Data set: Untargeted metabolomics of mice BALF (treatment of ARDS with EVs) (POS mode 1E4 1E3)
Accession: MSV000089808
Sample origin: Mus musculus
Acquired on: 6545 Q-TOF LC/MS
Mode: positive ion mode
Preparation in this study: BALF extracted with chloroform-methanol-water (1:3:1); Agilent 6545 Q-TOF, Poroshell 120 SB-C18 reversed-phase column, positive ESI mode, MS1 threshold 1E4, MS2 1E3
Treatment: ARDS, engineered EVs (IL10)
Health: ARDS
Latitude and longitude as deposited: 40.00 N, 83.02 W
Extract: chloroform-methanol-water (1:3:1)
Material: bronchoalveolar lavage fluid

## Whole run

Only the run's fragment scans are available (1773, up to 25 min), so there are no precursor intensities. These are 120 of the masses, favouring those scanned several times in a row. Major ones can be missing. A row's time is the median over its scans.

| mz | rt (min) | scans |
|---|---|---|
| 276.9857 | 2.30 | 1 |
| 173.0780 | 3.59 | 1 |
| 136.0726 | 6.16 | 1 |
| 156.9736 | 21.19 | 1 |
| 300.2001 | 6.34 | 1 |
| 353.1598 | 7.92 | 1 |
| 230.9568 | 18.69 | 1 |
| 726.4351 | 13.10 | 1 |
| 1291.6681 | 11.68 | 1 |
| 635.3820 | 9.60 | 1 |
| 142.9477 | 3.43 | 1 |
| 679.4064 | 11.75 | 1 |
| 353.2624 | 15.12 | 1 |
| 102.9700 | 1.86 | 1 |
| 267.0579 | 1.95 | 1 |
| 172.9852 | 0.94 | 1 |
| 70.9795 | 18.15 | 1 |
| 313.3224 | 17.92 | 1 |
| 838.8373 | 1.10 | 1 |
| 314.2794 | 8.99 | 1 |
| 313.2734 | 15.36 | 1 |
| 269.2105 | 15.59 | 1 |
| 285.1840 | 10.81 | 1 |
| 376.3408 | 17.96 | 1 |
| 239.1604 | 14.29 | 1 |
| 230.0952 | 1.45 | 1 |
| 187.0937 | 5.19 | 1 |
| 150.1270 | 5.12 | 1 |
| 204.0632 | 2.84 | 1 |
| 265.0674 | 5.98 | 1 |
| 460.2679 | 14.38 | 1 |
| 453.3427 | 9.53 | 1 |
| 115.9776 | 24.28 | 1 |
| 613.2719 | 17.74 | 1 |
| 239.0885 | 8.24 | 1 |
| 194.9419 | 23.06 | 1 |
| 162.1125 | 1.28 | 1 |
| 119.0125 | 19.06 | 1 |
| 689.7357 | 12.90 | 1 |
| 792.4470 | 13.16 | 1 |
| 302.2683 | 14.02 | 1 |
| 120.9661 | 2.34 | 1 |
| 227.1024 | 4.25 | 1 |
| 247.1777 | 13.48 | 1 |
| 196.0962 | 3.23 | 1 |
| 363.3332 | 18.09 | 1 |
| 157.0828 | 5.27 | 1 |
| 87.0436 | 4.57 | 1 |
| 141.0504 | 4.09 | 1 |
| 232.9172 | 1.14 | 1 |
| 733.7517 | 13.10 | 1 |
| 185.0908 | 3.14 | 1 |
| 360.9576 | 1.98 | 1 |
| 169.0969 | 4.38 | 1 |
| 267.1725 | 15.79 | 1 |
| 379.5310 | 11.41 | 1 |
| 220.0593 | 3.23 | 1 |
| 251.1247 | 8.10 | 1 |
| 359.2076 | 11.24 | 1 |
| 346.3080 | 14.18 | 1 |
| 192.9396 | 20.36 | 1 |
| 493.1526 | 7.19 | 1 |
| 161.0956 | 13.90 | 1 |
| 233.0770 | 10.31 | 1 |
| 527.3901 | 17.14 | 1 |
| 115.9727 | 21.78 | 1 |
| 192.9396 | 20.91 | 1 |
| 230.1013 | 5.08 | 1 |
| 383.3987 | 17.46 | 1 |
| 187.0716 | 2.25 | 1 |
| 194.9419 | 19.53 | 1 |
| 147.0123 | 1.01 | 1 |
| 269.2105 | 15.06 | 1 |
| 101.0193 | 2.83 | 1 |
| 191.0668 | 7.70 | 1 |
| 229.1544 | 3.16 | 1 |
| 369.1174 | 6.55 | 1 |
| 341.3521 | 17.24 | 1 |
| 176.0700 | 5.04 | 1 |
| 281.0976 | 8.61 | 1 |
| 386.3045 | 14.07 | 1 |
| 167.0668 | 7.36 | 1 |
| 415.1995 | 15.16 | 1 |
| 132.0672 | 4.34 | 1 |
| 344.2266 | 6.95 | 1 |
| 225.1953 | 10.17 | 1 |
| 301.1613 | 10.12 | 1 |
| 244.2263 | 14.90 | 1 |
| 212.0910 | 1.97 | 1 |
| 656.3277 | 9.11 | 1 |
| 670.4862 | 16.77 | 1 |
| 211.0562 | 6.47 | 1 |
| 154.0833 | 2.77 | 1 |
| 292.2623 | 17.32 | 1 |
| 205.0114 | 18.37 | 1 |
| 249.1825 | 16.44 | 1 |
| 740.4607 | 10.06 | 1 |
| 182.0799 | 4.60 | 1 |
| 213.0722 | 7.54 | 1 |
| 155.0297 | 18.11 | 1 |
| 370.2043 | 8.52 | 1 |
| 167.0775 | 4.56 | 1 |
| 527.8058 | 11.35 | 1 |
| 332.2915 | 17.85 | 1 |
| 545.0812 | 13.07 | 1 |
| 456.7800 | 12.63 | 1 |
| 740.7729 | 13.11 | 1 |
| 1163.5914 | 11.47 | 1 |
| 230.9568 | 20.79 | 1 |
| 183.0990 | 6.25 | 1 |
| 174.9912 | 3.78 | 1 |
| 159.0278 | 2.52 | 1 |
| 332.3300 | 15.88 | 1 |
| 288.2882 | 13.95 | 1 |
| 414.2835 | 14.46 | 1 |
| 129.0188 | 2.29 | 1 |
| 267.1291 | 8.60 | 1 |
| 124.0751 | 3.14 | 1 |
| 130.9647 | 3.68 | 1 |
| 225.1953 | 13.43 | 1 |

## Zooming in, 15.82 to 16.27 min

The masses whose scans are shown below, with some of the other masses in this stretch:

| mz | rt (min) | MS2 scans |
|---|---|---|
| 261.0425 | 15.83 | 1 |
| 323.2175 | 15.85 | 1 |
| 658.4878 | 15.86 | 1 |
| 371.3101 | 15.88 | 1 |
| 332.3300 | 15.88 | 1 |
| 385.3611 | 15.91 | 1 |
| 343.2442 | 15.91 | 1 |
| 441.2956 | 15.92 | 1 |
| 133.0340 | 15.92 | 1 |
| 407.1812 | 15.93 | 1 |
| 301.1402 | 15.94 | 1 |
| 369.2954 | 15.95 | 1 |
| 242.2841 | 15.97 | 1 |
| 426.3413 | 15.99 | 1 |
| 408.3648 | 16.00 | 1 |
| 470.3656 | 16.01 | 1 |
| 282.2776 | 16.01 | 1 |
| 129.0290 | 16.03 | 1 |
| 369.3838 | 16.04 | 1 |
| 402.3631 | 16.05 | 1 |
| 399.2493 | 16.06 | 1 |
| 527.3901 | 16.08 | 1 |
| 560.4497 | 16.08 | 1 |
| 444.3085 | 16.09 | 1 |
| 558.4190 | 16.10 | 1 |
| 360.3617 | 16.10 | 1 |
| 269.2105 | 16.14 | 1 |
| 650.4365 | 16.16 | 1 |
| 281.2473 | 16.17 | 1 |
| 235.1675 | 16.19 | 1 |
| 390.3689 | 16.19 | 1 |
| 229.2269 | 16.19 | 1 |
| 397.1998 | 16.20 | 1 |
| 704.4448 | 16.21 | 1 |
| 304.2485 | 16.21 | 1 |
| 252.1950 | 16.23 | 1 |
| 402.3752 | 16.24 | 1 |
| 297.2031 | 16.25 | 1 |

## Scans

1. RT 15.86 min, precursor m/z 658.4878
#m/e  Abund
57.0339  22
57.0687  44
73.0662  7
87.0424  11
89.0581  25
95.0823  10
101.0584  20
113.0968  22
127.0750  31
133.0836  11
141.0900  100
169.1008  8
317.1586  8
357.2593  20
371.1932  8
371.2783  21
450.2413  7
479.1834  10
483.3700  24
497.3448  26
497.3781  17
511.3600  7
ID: No annotation.

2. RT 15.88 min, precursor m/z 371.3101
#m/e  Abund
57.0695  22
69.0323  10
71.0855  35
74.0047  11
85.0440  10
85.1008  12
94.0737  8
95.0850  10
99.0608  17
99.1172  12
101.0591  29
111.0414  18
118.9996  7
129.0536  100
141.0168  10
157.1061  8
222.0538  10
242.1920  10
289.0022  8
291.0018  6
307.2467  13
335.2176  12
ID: No annotation.

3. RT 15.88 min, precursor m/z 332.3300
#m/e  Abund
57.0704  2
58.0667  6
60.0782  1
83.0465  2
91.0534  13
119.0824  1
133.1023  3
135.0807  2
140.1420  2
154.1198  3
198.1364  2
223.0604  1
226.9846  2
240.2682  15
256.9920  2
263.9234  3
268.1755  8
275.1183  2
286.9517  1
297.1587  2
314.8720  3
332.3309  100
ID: [M]+ of C23H42N; a weak lead is Benzyl-dimethyl-tetradecylammonium, CCCCCCCCCCCCCC[N+](C)(C)Cc1ccccc1 or something close to it.

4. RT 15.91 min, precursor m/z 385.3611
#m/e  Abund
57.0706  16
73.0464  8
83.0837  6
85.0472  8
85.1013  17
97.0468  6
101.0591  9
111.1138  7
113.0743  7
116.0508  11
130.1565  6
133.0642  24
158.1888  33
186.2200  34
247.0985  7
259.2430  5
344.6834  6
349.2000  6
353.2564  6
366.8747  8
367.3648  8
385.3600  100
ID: Unknown.

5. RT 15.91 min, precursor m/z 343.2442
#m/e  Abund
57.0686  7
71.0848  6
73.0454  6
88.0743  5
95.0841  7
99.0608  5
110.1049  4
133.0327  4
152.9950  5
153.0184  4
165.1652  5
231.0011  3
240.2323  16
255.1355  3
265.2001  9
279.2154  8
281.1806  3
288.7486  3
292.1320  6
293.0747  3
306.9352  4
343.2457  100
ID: Best ion formula, uncertain: C17H36NaO5+. Another ion of the same compound would help confirm this.

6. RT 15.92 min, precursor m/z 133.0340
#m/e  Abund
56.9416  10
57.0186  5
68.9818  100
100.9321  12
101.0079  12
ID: Probably not a sample metabolite as such: magnesium adduct ion, MgC3H9O4+. (p = 0.74)

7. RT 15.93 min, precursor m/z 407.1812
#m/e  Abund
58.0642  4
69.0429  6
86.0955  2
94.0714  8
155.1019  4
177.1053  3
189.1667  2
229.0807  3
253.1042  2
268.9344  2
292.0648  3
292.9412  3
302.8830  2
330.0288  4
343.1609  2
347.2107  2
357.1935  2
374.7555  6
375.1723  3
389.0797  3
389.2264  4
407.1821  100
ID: Unknown.

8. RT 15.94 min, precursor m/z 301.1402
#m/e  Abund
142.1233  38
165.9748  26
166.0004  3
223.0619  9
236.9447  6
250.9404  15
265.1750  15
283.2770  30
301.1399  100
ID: Best ion formula, uncertain: C16H22NaO4+. A better scan would help confirm this.

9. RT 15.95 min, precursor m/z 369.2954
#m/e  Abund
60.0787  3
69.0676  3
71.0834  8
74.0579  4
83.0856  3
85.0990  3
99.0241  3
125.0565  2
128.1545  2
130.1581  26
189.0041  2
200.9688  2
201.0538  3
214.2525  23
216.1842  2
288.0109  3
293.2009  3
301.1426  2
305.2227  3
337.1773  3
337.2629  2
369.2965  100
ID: No annotation.

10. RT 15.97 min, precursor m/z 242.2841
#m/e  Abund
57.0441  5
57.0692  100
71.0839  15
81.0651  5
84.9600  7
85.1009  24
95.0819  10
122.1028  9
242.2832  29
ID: Ion formula C16H36N+; adduct and structure open. A better scan would help confirm this. (p = 0.97).
Assigned peaks: 242.2832 C16H36N+ (precursor); 85.1009 C6H13+; 57.0692 C4H9+

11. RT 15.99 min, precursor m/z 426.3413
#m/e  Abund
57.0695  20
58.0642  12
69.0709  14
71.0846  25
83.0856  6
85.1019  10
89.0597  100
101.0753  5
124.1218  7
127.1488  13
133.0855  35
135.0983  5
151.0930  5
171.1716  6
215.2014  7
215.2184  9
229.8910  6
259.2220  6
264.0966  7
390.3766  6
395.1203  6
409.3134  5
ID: C21H48NO7+; most likely C21H44O7 as [M+NH4]+. No structure assigned. (p = 0.75). Class: Organooxygen compounds.
Assigned peaks: 409.3134 C21H45O7+ (loss of NH3); 215.2014 C13H27O2+; 133.0855 C6H13O3+; 127.1488 C9H19+; 89.0597 C4H9O2+; 85.1019 C6H13+; 83.0856 C6H11+; 71.0846 C5H11+; 69.0709 C5H9+; 57.0695 C4H9+
Possible structures for C21H44O7 [M+NH4]+ (probability): CCCCCCCCCOCCOCCOCCOCCOCCOCCO: 44%; CCCCCCCCCC(O)COCCOCCOCCOCCOCCO: 4%; none of these: 52%

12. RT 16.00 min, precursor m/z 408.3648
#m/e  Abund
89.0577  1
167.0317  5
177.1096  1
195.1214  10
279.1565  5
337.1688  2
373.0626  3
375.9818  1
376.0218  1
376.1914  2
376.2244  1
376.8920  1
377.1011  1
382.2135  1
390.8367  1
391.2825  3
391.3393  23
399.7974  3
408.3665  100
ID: Best ion formula, uncertain: C22H50NO5+. A better scan would help confirm this. (p = 0.70).
Assigned peaks: 408.3665 C22H50NO5+ (precursor); 391.3393 C22H47O5+ (loss of NH3); 195.1214 C8H19O5+
Possible structures for C22H46O5 [M+NH4]+ (probability): 2-[2-[2-(2-tetradecoxyethoxy)ethoxy]ethoxy]ethanol, CCCCCCCCCCCCCCOCCOCCOCCOCCO: 24%; none of these: 76%

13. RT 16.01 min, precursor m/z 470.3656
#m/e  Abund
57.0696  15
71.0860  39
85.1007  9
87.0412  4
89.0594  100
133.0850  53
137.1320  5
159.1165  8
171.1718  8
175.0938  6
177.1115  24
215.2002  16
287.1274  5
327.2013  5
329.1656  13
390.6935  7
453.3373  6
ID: [M+NH4]+ of C23H48O8; a weak lead is CCCCCCCCCOCCOCCOCCOCCOCCOCCOCCO or something close to it. (p = 0.51).
Assigned peaks: 327.2013 C14H31O8+; 215.2002 C13H27O2+; 177.1115 C8H17O4+; 159.1165 C12H15+; 137.1320 C10H17+; 133.0850 C6H13O3+; 89.0594 C4H9O2+; 85.1007 C6H13+; 71.0860 C5H11+; 57.0696 C4H9+
Possible structures for C23H48O8 [M+NH4]+ (probability): CCCCCCCCCOCCOCCOCCOCCOCCOCCOCCO: 39%; none of these: 61%

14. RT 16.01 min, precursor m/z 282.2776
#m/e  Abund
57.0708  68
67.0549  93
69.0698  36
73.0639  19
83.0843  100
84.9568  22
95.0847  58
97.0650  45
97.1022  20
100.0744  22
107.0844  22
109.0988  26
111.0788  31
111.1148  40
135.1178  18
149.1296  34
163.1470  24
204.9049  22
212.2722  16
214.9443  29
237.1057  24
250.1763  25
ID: Candidate ion formulas, none certain: C18H36NO+, score 0.58. If C18H36NO+: peaks explained: 135.1178 C10H15+, 107.0844 C8H11+, 100.0744 C5H10NO+, 97.1022 C7H13+, 97.0650 C6H9O+, 95.0847 C7H11+, 83.0843 C6H11+, 73.0639 C4H9O+, 69.0698 C5H9+, 67.0549 C5H7+, 57.0708 C4H9+.

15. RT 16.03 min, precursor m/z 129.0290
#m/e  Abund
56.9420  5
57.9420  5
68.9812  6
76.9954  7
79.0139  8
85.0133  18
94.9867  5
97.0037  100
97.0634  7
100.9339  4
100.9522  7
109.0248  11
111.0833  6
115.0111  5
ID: Best ion formula, uncertain: C4H5N2O3+. A better scan would help confirm this. (p = 0.66).
Assigned peaks: 97.0037 C3HN2O2+ (loss of CH4O)
Possible structures for C4H4N2O3 [M+H]+ (probability): Barbituric acid, O=C1CC(=O)NC(=O)N1: 14%; none of these: 86%

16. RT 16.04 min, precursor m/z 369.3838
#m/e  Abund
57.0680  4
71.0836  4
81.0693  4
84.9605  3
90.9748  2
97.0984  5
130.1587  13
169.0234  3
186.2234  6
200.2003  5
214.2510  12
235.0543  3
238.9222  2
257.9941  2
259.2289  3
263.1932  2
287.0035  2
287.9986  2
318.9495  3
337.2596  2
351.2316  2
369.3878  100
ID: No annotation.

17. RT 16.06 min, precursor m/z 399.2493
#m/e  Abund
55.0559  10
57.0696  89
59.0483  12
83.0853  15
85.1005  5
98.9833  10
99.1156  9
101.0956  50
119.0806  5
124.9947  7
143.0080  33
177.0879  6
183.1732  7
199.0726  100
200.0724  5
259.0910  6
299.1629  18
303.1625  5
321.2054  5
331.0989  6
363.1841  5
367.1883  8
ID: Best structure, with high confidence: Tri(butoxyethyl)phosphate, CCCCOCCOP(=O)(OCCOCCCC)OCCOCCCC (C18H39O7P, [M+H]+). (p = 0.94). Class: Organic phosphoric acids and derivatives.
Assigned peaks: 299.1629 C12H28O6P+ (*OP(=O)(OCCOCCCC)OCCOCCCC); 199.0726 C6H16O5P+; 183.1732 C12H23O+; 101.0956 C6H13O+ (*CCOCCCC); 99.1156 C7H15+; 98.9833 H4O4P+; 85.1005 C6H13+; 83.0853 C6H11+; 59.0483 C3H7O+; 57.0696 C4H9+ (*CCCC)
Possible structures for C18H39O7P [M+H]+ (probability): Tri(butoxyethyl)phosphate, CCCCOCCOP(=O)(OCCOCCCC)OCCOCCCC: 94%; none of these: 6%

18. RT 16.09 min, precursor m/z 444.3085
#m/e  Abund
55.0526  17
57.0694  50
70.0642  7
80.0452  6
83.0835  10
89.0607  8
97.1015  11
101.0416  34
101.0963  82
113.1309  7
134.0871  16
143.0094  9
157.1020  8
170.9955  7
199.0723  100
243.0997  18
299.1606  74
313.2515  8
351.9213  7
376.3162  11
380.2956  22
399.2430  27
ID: C20H47NO7P+; most likely C20H43O7P as [M+NH4]+. No structure assigned. (p = 0.81).
Assigned peaks: 299.1606 C12H28O6P+; 199.0723 C6H16O5P+; 157.1020 C12H13+; 143.0094 C2H8O5P+; 113.1309 C8H17+; 101.0963 C6H13O+; 97.1015 C7H13+; 89.0607 C4H9O2+; 57.0694 C4H9+

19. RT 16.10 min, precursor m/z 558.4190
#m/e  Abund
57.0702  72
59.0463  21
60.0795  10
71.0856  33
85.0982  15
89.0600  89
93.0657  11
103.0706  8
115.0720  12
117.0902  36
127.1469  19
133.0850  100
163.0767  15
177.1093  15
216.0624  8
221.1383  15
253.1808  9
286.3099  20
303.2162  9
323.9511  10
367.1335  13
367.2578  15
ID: Ion formula C27H60NO10+; adduct and structure open. (p = 0.98).
Assigned peaks: 303.2162 C16H31O5+; 286.3099 C18H40NO+; 253.1808 C15H25O3+; 221.1383 C10H21O5+; 133.0850 C6H13O3+; 127.1469 C9H19+; 117.0902 C6H13O2+; 89.0600 C4H9O2+; 71.0856 C5H11+; 57.0702 C4H9+

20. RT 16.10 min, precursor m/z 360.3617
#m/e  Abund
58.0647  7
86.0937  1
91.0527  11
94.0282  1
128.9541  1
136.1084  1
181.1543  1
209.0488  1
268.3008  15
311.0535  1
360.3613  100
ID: [M]+ of C25H46N: Cetalkonium, CCCCCCCCCCCCCCCC[N+](C)(C)Cc1ccccc1, or an isomer much like it. (p = 0.95).
Assigned peaks: 360.3613 C25H46N+ (precursor); 268.3008 C18H38N+ (loss of C7H8); 91.0527 C7H7+; 58.0647 C3H8N+

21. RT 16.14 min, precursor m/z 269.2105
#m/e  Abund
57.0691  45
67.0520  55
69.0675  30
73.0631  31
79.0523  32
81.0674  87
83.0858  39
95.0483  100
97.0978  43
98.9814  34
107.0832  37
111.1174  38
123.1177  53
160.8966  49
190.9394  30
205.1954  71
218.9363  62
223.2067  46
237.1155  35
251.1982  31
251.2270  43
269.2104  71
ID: Ion formula C16H29O3+; adduct and structure open. Some main peaks are unassigned, so the spectrum may be mixed.

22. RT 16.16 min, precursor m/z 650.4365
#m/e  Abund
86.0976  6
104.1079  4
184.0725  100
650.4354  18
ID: Ion formula C33H65NO9P+; adduct and structure open. (p = 0.98).
Assigned peaks: 650.4354 C33H65NO9P+ (precursor); 184.0725 C5H15NO4P+; 104.1079 C5H14NO+

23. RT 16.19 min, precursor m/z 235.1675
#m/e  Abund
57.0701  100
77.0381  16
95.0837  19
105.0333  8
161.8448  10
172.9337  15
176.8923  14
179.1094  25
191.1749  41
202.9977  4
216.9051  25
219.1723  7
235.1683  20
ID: Best ion formula, uncertain: C15H23O2+. Another ion of the same compound would help confirm this.

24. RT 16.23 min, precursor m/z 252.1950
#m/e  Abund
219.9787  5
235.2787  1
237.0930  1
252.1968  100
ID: Best ion formula, uncertain: C15H26NO2+.

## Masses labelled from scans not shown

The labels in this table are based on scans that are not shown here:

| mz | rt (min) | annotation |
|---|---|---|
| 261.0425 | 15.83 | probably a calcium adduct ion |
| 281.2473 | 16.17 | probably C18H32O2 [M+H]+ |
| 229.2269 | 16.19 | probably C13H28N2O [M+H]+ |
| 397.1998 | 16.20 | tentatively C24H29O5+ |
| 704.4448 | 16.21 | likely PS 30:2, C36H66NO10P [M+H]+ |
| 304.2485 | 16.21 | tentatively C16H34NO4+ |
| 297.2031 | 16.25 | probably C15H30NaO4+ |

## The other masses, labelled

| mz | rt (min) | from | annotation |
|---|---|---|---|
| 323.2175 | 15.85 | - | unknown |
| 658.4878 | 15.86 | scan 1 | unknown |
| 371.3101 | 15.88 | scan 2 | unknown |
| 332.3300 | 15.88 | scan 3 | tentatively Benzyl-dimethyl-tetradecylammonium or an isomer, C23H42N [M]+, usually a lab contaminant |
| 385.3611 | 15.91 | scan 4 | unknown |
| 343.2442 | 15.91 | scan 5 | tentatively C17H36NaO5+ |
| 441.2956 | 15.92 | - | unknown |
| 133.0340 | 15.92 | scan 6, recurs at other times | probably a magnesium adduct ion (perhaps background, or a peak's tail) |
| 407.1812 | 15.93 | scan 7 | unknown |
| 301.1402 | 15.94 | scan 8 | tentatively C16H22NaO4+ |
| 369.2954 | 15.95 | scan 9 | unknown |
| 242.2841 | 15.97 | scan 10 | probably C16H36N+ |
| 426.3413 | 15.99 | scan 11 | probably C21H44O7 [M+NH4]+ |
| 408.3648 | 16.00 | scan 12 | tentatively C22H50NO5+ |
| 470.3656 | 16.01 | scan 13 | tentatively CCCCCCCCCOCCOCCOCCOCCOCCOCCOCCO or an isomer, C23H48O8 [M+NH4]+, usually a lab contaminant |
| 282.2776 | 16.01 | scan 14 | unknown |
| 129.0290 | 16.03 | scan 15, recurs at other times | tentatively C4H5N2O3+ (perhaps background, or a peak's tail) |
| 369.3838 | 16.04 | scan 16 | unknown |
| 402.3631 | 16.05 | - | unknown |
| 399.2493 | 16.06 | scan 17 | Tri(butoxyethyl)phosphate, C18H39O7P [M+H]+, usually a lab contaminant |
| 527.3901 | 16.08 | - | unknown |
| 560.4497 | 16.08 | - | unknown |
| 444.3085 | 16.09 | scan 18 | probably C20H43O7P [M+NH4]+ |
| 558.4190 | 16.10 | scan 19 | C27H60NO10+ |
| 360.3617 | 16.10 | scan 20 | Cetalkonium or an isomer, C25H46N [M]+, usually a lab contaminant |
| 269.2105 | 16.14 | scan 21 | probably C16H29O3+ (the spectrum may be mixed) |
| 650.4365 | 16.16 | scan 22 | C33H65NO9P+ |
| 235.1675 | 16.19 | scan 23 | tentatively C15H23O2+ |
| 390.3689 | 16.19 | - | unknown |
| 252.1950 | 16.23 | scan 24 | tentatively C15H26NO2+ |
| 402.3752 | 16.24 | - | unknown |